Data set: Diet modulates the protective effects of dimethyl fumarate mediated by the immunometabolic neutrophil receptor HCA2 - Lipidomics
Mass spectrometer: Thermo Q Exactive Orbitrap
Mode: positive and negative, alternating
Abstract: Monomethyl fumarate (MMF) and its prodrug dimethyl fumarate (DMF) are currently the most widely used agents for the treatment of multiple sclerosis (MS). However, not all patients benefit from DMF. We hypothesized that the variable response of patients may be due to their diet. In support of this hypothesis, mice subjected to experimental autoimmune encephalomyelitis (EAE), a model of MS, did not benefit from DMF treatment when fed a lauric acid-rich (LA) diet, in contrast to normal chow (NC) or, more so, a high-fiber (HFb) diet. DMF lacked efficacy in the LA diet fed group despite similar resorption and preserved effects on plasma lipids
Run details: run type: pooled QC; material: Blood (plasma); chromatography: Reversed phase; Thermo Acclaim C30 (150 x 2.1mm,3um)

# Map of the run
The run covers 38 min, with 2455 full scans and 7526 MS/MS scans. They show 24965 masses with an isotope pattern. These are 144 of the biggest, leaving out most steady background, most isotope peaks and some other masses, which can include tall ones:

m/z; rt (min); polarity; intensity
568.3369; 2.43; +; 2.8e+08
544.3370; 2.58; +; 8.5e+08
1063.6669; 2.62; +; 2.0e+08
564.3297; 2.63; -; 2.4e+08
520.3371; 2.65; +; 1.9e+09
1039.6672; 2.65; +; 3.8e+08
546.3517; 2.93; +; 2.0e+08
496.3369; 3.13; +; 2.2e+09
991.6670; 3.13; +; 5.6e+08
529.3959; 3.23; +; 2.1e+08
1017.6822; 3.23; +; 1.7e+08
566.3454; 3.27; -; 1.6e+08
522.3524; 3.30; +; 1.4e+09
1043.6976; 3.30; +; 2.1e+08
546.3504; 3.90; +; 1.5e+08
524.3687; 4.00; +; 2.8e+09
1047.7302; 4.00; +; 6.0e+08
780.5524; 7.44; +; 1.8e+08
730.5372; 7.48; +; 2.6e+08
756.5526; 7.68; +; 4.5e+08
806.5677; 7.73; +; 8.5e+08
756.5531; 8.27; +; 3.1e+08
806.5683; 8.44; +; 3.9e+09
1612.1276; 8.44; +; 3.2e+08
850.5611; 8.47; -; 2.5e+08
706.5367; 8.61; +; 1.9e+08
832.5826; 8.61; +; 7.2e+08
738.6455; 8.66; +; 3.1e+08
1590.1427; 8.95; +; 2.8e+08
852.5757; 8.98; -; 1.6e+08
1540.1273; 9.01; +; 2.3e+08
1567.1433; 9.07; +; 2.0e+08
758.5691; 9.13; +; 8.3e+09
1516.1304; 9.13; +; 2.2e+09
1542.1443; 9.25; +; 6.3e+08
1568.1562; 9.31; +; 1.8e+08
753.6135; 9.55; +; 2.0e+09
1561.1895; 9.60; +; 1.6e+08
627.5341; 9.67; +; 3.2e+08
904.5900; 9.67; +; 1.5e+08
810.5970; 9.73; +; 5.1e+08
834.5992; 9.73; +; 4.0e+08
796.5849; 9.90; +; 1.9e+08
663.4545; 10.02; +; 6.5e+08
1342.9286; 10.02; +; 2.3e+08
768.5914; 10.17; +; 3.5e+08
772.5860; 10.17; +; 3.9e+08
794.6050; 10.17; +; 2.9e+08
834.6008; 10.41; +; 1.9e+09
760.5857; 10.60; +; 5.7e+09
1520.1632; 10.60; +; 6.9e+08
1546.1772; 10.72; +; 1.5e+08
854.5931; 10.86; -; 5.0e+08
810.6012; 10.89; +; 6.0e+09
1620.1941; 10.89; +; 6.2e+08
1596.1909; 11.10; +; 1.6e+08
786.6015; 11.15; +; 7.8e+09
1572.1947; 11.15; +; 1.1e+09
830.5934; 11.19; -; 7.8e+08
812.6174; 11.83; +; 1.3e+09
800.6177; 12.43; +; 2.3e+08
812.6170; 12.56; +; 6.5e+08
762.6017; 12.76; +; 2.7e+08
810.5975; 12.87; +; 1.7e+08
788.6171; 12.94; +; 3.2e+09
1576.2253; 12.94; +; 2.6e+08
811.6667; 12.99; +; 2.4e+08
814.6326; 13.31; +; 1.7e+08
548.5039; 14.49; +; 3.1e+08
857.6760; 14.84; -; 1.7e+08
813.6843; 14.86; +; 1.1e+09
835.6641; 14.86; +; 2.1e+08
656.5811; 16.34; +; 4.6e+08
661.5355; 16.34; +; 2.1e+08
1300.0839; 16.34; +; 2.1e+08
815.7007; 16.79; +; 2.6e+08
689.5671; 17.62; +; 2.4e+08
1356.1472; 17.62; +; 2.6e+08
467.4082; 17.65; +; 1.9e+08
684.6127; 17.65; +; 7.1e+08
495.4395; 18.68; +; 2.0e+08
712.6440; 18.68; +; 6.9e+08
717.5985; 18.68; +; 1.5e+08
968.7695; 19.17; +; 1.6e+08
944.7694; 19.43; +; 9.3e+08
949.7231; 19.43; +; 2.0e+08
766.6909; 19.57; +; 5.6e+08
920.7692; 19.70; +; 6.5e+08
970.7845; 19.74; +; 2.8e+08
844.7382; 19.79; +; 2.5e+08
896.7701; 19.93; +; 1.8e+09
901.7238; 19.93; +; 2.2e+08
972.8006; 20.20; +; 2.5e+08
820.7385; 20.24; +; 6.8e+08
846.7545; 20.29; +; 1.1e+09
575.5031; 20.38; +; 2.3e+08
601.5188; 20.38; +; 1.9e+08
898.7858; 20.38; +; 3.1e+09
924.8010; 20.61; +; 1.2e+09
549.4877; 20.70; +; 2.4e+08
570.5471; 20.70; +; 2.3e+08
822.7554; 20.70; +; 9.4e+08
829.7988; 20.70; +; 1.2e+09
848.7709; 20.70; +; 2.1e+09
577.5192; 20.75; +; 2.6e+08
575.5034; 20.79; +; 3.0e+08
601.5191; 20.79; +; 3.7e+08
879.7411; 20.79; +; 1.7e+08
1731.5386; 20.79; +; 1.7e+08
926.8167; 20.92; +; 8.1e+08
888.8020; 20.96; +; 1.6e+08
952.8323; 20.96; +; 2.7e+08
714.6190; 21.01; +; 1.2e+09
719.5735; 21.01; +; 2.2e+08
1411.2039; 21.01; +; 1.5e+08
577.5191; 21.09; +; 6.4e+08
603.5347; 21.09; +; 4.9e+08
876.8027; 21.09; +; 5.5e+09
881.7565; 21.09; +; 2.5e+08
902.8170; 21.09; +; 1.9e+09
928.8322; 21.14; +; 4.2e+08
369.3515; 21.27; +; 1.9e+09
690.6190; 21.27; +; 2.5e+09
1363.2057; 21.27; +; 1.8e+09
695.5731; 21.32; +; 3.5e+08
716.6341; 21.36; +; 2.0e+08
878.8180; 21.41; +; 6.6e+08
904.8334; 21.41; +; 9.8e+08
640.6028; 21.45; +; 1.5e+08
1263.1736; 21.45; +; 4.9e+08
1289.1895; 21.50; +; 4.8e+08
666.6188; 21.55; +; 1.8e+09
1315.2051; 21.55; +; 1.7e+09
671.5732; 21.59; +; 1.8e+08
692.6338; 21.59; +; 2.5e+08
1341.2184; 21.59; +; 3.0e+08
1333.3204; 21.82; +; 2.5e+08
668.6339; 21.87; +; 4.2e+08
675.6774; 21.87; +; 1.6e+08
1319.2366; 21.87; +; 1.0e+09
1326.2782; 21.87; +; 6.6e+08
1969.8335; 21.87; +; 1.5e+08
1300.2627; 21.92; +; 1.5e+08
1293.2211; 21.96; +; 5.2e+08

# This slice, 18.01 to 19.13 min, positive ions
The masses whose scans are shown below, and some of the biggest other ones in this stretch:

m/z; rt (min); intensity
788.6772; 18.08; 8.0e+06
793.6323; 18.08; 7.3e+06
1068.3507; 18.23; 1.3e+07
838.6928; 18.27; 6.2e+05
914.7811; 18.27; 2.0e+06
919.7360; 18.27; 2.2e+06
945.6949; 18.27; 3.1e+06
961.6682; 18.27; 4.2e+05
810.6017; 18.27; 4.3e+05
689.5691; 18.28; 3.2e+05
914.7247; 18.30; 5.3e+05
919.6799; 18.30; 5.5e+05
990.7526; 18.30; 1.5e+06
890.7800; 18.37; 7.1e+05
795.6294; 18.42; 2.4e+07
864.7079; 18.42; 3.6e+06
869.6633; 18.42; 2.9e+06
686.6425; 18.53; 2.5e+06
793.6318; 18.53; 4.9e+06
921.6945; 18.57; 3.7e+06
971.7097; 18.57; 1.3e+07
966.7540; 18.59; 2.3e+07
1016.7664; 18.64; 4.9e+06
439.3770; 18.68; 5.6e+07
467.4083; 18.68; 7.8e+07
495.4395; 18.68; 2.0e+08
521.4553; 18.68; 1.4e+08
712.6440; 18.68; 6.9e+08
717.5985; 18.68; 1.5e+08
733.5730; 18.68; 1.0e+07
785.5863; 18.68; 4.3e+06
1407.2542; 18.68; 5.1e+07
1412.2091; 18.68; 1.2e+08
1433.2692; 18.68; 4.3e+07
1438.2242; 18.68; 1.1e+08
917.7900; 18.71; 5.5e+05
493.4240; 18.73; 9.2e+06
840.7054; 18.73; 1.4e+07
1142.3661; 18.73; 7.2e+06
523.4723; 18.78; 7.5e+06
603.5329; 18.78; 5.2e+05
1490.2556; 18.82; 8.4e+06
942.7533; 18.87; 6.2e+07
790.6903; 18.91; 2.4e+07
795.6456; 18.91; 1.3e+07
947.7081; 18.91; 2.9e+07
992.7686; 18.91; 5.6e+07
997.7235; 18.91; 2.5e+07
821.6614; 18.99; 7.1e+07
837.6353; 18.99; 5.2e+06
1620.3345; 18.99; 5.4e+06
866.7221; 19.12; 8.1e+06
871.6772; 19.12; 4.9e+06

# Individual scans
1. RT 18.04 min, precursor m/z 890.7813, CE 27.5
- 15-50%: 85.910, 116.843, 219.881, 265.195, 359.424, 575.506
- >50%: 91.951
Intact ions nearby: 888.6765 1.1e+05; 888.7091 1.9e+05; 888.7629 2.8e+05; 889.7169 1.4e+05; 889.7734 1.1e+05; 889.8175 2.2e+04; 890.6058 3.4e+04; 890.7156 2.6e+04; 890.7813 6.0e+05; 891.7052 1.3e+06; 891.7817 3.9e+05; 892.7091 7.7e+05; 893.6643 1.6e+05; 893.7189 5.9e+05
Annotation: Tentative composition C55H104NO7+. Another ion of the same compound would help confirm this. Some main peaks are unassigned, so the spectrum may be mixed.

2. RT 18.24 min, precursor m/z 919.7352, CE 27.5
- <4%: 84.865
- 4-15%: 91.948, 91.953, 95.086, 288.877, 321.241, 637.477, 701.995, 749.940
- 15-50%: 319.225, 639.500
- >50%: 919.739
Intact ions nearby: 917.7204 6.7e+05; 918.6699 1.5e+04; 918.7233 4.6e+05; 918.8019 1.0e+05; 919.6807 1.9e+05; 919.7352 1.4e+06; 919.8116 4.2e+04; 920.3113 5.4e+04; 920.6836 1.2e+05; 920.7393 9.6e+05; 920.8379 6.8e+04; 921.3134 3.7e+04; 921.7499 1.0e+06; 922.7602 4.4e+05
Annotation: Tentative composition C57H100NaO7+.
Annotated peaks:
- 95.086 = C7H11+
- 319.225 = C18H32NaO3+
- 919.739 = C57H100NaO7+ (precursor)

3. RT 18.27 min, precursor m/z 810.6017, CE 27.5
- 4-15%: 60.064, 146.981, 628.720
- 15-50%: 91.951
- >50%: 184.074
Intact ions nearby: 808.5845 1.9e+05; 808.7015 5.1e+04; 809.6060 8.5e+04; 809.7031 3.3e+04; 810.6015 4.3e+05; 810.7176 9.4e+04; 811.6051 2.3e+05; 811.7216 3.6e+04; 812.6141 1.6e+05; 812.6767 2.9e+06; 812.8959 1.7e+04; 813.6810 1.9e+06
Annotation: Likely formula C46H84NO8P ([M+H]+, ion C46H85NO8P+). Class: Glycerophospholipids.
Annotated peaks:
- 184.074 = C5H15NO4P+

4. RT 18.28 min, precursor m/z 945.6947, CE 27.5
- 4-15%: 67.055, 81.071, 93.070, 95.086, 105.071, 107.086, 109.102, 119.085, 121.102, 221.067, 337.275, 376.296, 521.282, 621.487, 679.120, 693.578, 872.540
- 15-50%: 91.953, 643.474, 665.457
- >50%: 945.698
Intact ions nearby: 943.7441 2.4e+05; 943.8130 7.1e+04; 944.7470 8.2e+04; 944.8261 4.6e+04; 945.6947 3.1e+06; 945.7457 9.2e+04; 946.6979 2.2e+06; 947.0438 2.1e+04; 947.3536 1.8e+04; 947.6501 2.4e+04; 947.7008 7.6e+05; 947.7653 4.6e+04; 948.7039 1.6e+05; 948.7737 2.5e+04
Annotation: Tentative composition C61H94NaO6+.
Annotated peaks:
- 67.055 = C5H7+
- 81.071 = C6H9+
- 93.070 = C7H9+
- 95.086 = C7H11+
- 105.071 = C8H9+
- 107.086 = C8H11+
- 109.102 = C8H13+
- 119.085 = C9H11+
- 121.102 = C9H13+
- 337.275 = C21H37O3+
- 693.578 = C44H78NaO4+
- 945.698 = C61H94NaO6+ (precursor)

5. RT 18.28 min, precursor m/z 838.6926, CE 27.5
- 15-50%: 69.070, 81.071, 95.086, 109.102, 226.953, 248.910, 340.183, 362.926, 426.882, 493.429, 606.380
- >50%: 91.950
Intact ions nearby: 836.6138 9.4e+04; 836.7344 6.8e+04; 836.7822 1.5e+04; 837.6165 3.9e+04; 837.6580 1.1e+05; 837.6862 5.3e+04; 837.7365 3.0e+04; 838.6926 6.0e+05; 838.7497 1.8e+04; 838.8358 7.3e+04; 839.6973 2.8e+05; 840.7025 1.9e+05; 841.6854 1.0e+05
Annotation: Tentative composition C53H92NO6+. This scan alone may not settle the call. Some main peaks are unassigned, so the spectrum may be mixed.

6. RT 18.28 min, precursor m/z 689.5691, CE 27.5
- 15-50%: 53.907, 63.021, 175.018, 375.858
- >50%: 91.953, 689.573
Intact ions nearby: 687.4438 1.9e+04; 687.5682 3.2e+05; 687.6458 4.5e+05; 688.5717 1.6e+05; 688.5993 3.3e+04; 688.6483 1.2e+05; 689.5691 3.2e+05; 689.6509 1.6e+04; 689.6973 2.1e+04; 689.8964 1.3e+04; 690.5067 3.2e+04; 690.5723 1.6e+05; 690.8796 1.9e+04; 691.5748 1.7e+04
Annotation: Likely inorganic or metal-containing ion.

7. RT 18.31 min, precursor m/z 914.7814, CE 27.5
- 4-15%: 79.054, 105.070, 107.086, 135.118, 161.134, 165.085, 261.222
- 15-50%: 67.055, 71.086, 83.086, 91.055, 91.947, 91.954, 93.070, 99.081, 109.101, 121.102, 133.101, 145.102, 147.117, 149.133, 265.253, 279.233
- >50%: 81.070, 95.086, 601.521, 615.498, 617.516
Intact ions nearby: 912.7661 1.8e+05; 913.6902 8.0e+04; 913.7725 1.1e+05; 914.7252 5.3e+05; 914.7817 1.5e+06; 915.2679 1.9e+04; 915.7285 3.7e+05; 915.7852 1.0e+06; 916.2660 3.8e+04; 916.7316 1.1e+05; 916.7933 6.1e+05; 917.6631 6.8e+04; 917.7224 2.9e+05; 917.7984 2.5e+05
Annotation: Likely formula C57H100O7 ([M+NH4]+, ion C57H104NO7+). This scan alone may not settle the call.
Annotated peaks:
- 67.055 = C5H7+
- 71.086 = C5H11+
- 79.054 = C6H7+
- 81.070 = C6H9+
- 83.086 = C6H11+
- 91.055 = C7H7+
- 93.070 = C7H9+
- 95.086 = C7H11+
- 99.081 = C6H11O+
- 105.070 = C8H9+
- 107.086 = C8H11+
- 109.101 = C8H13+
- 121.102 = C9H13+
- 133.101 = C10H13+
- 135.118 = C10H15+
- 145.102 = C11H13+
- 147.117 = C11H15+
- 149.133 = C11H17+
- 161.134 = C12H17+
- 261.222 = C18H29O+
- 265.253 = C18H33O+
- 279.233 = C18H31O2+
- 601.521 = C39H69O4+
- 615.498 = C39H67O5+
- 617.516 = C39H69O5+

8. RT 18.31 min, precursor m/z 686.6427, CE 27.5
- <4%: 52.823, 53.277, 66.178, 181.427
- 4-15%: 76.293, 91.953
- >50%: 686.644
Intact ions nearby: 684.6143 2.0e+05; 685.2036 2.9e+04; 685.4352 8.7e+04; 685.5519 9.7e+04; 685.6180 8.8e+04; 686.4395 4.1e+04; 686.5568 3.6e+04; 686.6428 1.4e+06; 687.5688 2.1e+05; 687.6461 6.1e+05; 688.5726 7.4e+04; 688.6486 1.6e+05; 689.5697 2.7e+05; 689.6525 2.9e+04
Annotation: Tentative composition C43H85NNaO3+. Another ion of the same compound would help confirm this.

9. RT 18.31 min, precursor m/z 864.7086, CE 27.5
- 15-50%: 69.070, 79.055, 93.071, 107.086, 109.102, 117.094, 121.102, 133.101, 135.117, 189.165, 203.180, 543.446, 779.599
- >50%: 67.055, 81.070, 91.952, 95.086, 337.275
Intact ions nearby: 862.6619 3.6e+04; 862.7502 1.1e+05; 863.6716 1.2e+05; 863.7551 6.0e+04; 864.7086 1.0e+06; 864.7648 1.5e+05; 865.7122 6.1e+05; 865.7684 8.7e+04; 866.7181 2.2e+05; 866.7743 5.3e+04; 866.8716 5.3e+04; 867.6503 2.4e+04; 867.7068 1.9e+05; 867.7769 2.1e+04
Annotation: Composition C55H94NO6+; not identified further. Class: Glycerolipids.
Annotated peaks:
- 67.055 = C5H7+
- 69.070 = C5H9+
- 79.055 = C6H7+
- 81.070 = C6H9+
- 93.071 = C7H9+
- 95.086 = C7H11+
- 107.086 = C8H11+
- 109.102 = C8H13+
- 121.102 = C9H13+
- 133.101 = C10H13+
- 135.117 = C10H15+
- 189.165 = C14H21+
- 203.180 = C15H23+
- 337.275 = C21H37O3+

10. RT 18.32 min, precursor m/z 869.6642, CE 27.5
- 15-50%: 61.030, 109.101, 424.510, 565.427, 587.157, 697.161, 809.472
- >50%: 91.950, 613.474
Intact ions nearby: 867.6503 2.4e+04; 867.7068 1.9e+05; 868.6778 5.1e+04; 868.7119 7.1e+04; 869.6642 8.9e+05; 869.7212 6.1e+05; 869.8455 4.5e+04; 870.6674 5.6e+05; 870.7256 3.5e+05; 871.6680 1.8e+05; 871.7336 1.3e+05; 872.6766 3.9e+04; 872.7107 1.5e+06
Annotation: Composition C55H90NaO6+; not identified further. Another ion of the same compound would help confirm this.

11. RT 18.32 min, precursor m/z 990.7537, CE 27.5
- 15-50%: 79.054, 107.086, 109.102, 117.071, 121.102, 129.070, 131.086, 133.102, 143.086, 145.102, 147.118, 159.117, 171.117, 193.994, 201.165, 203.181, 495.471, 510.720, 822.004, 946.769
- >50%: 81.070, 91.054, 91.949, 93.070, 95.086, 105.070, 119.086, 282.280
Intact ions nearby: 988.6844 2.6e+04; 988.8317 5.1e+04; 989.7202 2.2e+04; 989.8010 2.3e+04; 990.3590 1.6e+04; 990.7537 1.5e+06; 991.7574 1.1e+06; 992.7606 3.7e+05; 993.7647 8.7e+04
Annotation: Tentative composition C65H100NO6+.
Annotated peaks:
- 79.054 = C6H7+
- 81.070 = C6H9+
- 91.054 = C7H7+
- 93.070 = C7H9+
- 95.086 = C7H11+
- 105.070 = C8H9+
- 107.086 = C8H11+
- 109.102 = C8H13+
- 117.071 = C9H9+
- 119.086 = C9H11+
- 121.102 = C9H13+
- 129.070 = C10H9+
- 131.086 = C10H11+
- 133.102 = C10H13+
- 143.086 = C11H11+
- 145.102 = C11H13+
- 147.118 = C11H15+
- 159.117 = C12H15+
- 171.117 = C13H15+
- 201.165 = C15H21+
- 203.181 = C15H23+
- 282.280 = C18H36NO+
- 946.769 = C64H100NO4+ (loss of CO2)

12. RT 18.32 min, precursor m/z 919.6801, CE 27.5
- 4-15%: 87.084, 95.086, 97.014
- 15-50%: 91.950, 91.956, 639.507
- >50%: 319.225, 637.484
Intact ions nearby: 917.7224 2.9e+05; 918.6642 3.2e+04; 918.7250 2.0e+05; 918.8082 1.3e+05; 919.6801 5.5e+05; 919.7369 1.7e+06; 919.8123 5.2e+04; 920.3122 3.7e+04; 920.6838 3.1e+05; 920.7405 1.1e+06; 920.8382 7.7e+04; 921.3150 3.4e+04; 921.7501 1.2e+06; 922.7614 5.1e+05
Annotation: Tentative composition C59H92NaO6+. The spectrum may be mixed.
Annotated peaks:
- 95.086 = C7H11+
- 319.225 = C18H32NaO3+

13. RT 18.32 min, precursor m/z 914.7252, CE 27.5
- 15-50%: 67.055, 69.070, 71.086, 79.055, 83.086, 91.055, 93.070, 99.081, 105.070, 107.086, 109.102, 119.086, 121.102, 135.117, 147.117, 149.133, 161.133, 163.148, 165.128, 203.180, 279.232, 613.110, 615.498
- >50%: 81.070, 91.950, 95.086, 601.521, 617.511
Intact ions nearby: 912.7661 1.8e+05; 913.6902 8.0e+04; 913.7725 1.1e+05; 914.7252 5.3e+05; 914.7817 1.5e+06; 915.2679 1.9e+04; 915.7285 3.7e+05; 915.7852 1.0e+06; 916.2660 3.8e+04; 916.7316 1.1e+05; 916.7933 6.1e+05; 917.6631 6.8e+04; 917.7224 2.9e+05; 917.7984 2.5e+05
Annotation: Likely formula C59H92O6 ([M+NH4]+, ion C59H96NO6+). Class: Glycerolipids. This scan alone may not settle the call. The spectrum may be mixed.
Annotated peaks:
- 67.055 = C5H7+
- 69.070 = C5H9+
- 71.086 = C5H11+
- 79.055 = C6H7+
- 81.070 = C6H9+
- 83.086 = C6H11+
- 91.055 = C7H7+
- 93.070 = C7H9+
- 95.086 = C7H11+
- 99.081 = C6H11O+
- 105.070 = C8H9+
- 107.086 = C8H11+
- 109.102 = C8H13+
- 119.086 = C9H11+
- 121.102 = C9H13+
- 135.117 = C10H15+
- 147.117 = C11H15+
- 149.133 = C11H17+
- 161.133 = C12H17+
- 163.148 = C12H19+
- 165.128 = C11H17O+
- 203.180 = C15H23+
- 279.232 = C18H31O2+
- 601.521 = C39H69O4+
- 615.498 = C39H67O5+

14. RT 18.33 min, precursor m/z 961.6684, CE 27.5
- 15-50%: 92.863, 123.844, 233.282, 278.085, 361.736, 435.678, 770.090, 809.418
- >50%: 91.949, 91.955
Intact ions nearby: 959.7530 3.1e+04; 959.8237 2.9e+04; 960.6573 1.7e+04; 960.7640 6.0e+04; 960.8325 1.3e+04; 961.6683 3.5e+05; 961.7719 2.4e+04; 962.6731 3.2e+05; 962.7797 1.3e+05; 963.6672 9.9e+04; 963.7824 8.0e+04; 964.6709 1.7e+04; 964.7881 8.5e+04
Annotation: Tentative composition C61H94KO6+. Another ion of the same compound would help confirm this. Some main peaks are unassigned, so the spectrum may be mixed.

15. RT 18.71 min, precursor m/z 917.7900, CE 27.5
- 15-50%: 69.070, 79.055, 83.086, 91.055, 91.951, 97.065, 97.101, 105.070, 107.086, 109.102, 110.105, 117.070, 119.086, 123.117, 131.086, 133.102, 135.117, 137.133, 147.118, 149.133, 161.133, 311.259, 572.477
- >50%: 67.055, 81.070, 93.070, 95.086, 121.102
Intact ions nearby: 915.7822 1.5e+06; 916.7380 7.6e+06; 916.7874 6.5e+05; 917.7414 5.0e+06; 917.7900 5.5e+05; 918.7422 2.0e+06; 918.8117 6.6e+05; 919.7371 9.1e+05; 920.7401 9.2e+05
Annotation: Low-mass fragments fit 161.133 C12H17+, 149.133 C11H17+, 147.118 C11H15+, 137.133 C10H17+, 135.117 C10H15+, 133.102 C10H13+, 131.086 C10H11+, 123.117 C9H15+, 121.102 C9H13+, 119.086 C9H11+, 117.070 C9H9+, 109.102 C8H13+, 107.086 C8H11+, 105.070 C8H9+, 97.101 C7H13+, 95.086 C7H11+, 93.070 C7H9+, 91.055 C7H7+, 83.086 C6H11+, 81.070 C6H9+, 79.055 C6H7+, 69.070 C5H9+, 67.055 C5H7+. Commonly read as 91.055 (benzyl or tropylium), though other structures fit. The spectrum may be mixed.

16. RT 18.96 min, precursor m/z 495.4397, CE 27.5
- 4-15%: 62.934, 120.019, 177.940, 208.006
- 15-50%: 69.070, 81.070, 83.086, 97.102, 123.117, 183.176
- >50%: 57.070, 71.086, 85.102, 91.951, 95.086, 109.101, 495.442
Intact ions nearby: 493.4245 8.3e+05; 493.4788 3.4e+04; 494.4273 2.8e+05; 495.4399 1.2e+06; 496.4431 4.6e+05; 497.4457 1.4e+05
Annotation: Tentative composition C31H59O4+.
Annotated peaks:
- 57.070 = C4H9+
- 69.070 = C5H9+
- 71.086 = C5H11+
- 81.070 = C6H9+
- 83.086 = C6H11+
- 85.102 = C6H13+
- 95.086 = C7H11+
- 97.102 = C7H13+
- 109.101 = C8H13+
- 123.117 = C9H15+
- 183.176 = C12H23O+
- 495.442 = C31H59O4+ (precursor)

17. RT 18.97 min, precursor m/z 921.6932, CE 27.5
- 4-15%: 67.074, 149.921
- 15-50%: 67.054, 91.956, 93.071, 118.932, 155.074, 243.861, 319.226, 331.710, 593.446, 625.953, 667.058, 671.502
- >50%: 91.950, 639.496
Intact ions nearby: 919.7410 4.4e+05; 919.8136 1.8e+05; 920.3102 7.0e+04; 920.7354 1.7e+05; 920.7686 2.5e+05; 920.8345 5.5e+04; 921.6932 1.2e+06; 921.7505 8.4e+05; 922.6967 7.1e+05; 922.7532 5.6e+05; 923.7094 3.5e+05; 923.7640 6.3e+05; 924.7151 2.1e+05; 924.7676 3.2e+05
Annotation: Composition C59H94NaO6+; not identified further. Another ion of the same compound would help confirm this.

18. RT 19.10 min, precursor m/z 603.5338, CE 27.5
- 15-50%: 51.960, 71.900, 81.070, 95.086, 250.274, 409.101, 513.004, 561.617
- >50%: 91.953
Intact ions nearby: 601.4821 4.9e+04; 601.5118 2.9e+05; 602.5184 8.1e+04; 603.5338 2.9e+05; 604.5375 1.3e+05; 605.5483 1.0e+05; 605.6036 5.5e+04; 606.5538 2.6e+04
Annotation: Low-mass fragments fit 95.086 C7H11+, 81.070 C6H9+.

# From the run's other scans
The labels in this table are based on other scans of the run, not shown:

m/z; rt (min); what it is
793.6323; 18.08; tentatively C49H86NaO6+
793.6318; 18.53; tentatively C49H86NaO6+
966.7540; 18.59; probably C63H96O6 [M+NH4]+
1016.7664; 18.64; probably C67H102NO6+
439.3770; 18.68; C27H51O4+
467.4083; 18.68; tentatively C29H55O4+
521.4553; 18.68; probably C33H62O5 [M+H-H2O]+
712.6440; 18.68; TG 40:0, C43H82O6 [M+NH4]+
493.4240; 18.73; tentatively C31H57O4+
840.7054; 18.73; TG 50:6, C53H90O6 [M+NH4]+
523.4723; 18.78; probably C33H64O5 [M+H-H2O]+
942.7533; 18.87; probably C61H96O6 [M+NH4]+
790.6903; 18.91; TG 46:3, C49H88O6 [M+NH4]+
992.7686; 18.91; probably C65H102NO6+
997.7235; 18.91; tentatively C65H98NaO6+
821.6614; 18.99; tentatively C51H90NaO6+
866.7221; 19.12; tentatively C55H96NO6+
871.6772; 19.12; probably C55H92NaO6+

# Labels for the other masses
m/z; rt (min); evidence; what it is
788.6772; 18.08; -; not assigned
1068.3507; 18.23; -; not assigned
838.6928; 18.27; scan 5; tentatively C53H92NO6+ (the spectrum may be mixed)
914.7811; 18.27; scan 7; probably C57H100O7 [M+NH4]+
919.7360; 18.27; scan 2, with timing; probably [M+Na]+ of the molecule that gives 914.7811 (C57H100O7)
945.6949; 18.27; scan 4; tentatively C61H94NaO6+
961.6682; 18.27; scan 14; tentatively C61H94KO6+ (the spectrum may be mixed)
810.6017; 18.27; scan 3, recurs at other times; probably C46H84NO8P [M+H]+ (perhaps background, or a peak's tail)
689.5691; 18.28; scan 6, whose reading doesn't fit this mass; not assigned
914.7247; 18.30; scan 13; probably C59H92O6 [M+NH4]+ (the spectrum may be mixed)
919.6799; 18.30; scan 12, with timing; probably [M+Na]+ of the molecule that gives 914.7247 (C59H92O6)
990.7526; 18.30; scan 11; tentatively C65H100NO6+
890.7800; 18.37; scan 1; tentatively C55H104NO7+ (the spectrum may be mixed)
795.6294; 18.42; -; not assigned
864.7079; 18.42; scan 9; C55H94NO6+
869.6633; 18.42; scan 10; probably C55H90NaO6+
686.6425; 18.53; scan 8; tentatively C43H85NNaO3+
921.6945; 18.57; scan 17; probably C59H94NaO6+
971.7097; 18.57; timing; probably [M+Na]+ of the molecule that gives 966.7540 (C63H96O6)
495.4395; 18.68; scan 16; tentatively C31H59O4+
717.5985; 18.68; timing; probably [M+Na]+ of the molecule that gives 712.6440 (TG 40:0)
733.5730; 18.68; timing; probably [M+K]+ of the molecule that gives 712.6440 (TG 40:0)
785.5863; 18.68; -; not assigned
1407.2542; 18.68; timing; probably [2M+NH4]+ of the molecule that gives 712.6440 (TG 40:0)
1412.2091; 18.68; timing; probably [2M+Na]+ of the molecule that gives 712.6440 (TG 40:0)
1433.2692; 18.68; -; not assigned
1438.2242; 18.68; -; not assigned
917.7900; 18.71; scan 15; not assigned
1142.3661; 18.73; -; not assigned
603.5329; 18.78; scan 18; not assigned
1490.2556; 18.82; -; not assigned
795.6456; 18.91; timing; probably [M+Na]+ of the molecule that gives 790.6903 (TG 46:3)
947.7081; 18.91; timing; probably [M+Na]+ of the molecule that gives 942.7533 (C61H96O6)
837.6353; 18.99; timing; probably [M+K]+ of the molecule that gives 821.6614 (tentatively C51H90O6)
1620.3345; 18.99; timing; probably [2M+Na]+ of the molecule that gives 821.6614 (tentatively C51H90O6)

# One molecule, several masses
- At 18.27 min, 2 masses probably come from one molecule, C57H100O7: 914.7811 [M+NH4]+ and 919.7360 [M+Na]+.
- At 18.30 min, 2 masses probably come from one molecule, C59H92O6: 914.7247 [M+NH4]+ and 919.6799 [M+Na]+.
- At 18.59 min, 2 masses probably come from one molecule, C63H96O6: 966.7540 [M+NH4]+ and 971.7097 [M+Na]+.
- At 18.68 min, 5 masses probably come from one molecule, TG 40:0 (C43H82O6): 712.6440 [M+NH4]+, 717.5985 [M+Na]+, 733.5730 [M+K]+, 1412.2091 [2M+Na]+ and 1407.2542 [2M+NH4]+.
- At 18.87 min, 2 masses probably come from one molecule, C61H96O6: 942.7533 [M+NH4]+ and 947.7081 [M+Na]+.
- At 18.91 min, 2 masses probably come from one molecule, TG 46:3 (C49H88O6): 790.6903 [M+NH4]+ and 795.6456 [M+Na]+.
- At 18.99 min, 3 masses probably come from one molecule, C51H90O6: 821.6614 [M+Na]+, 837.6353 [M+K]+ and 1620.3345 [2M+Na]+.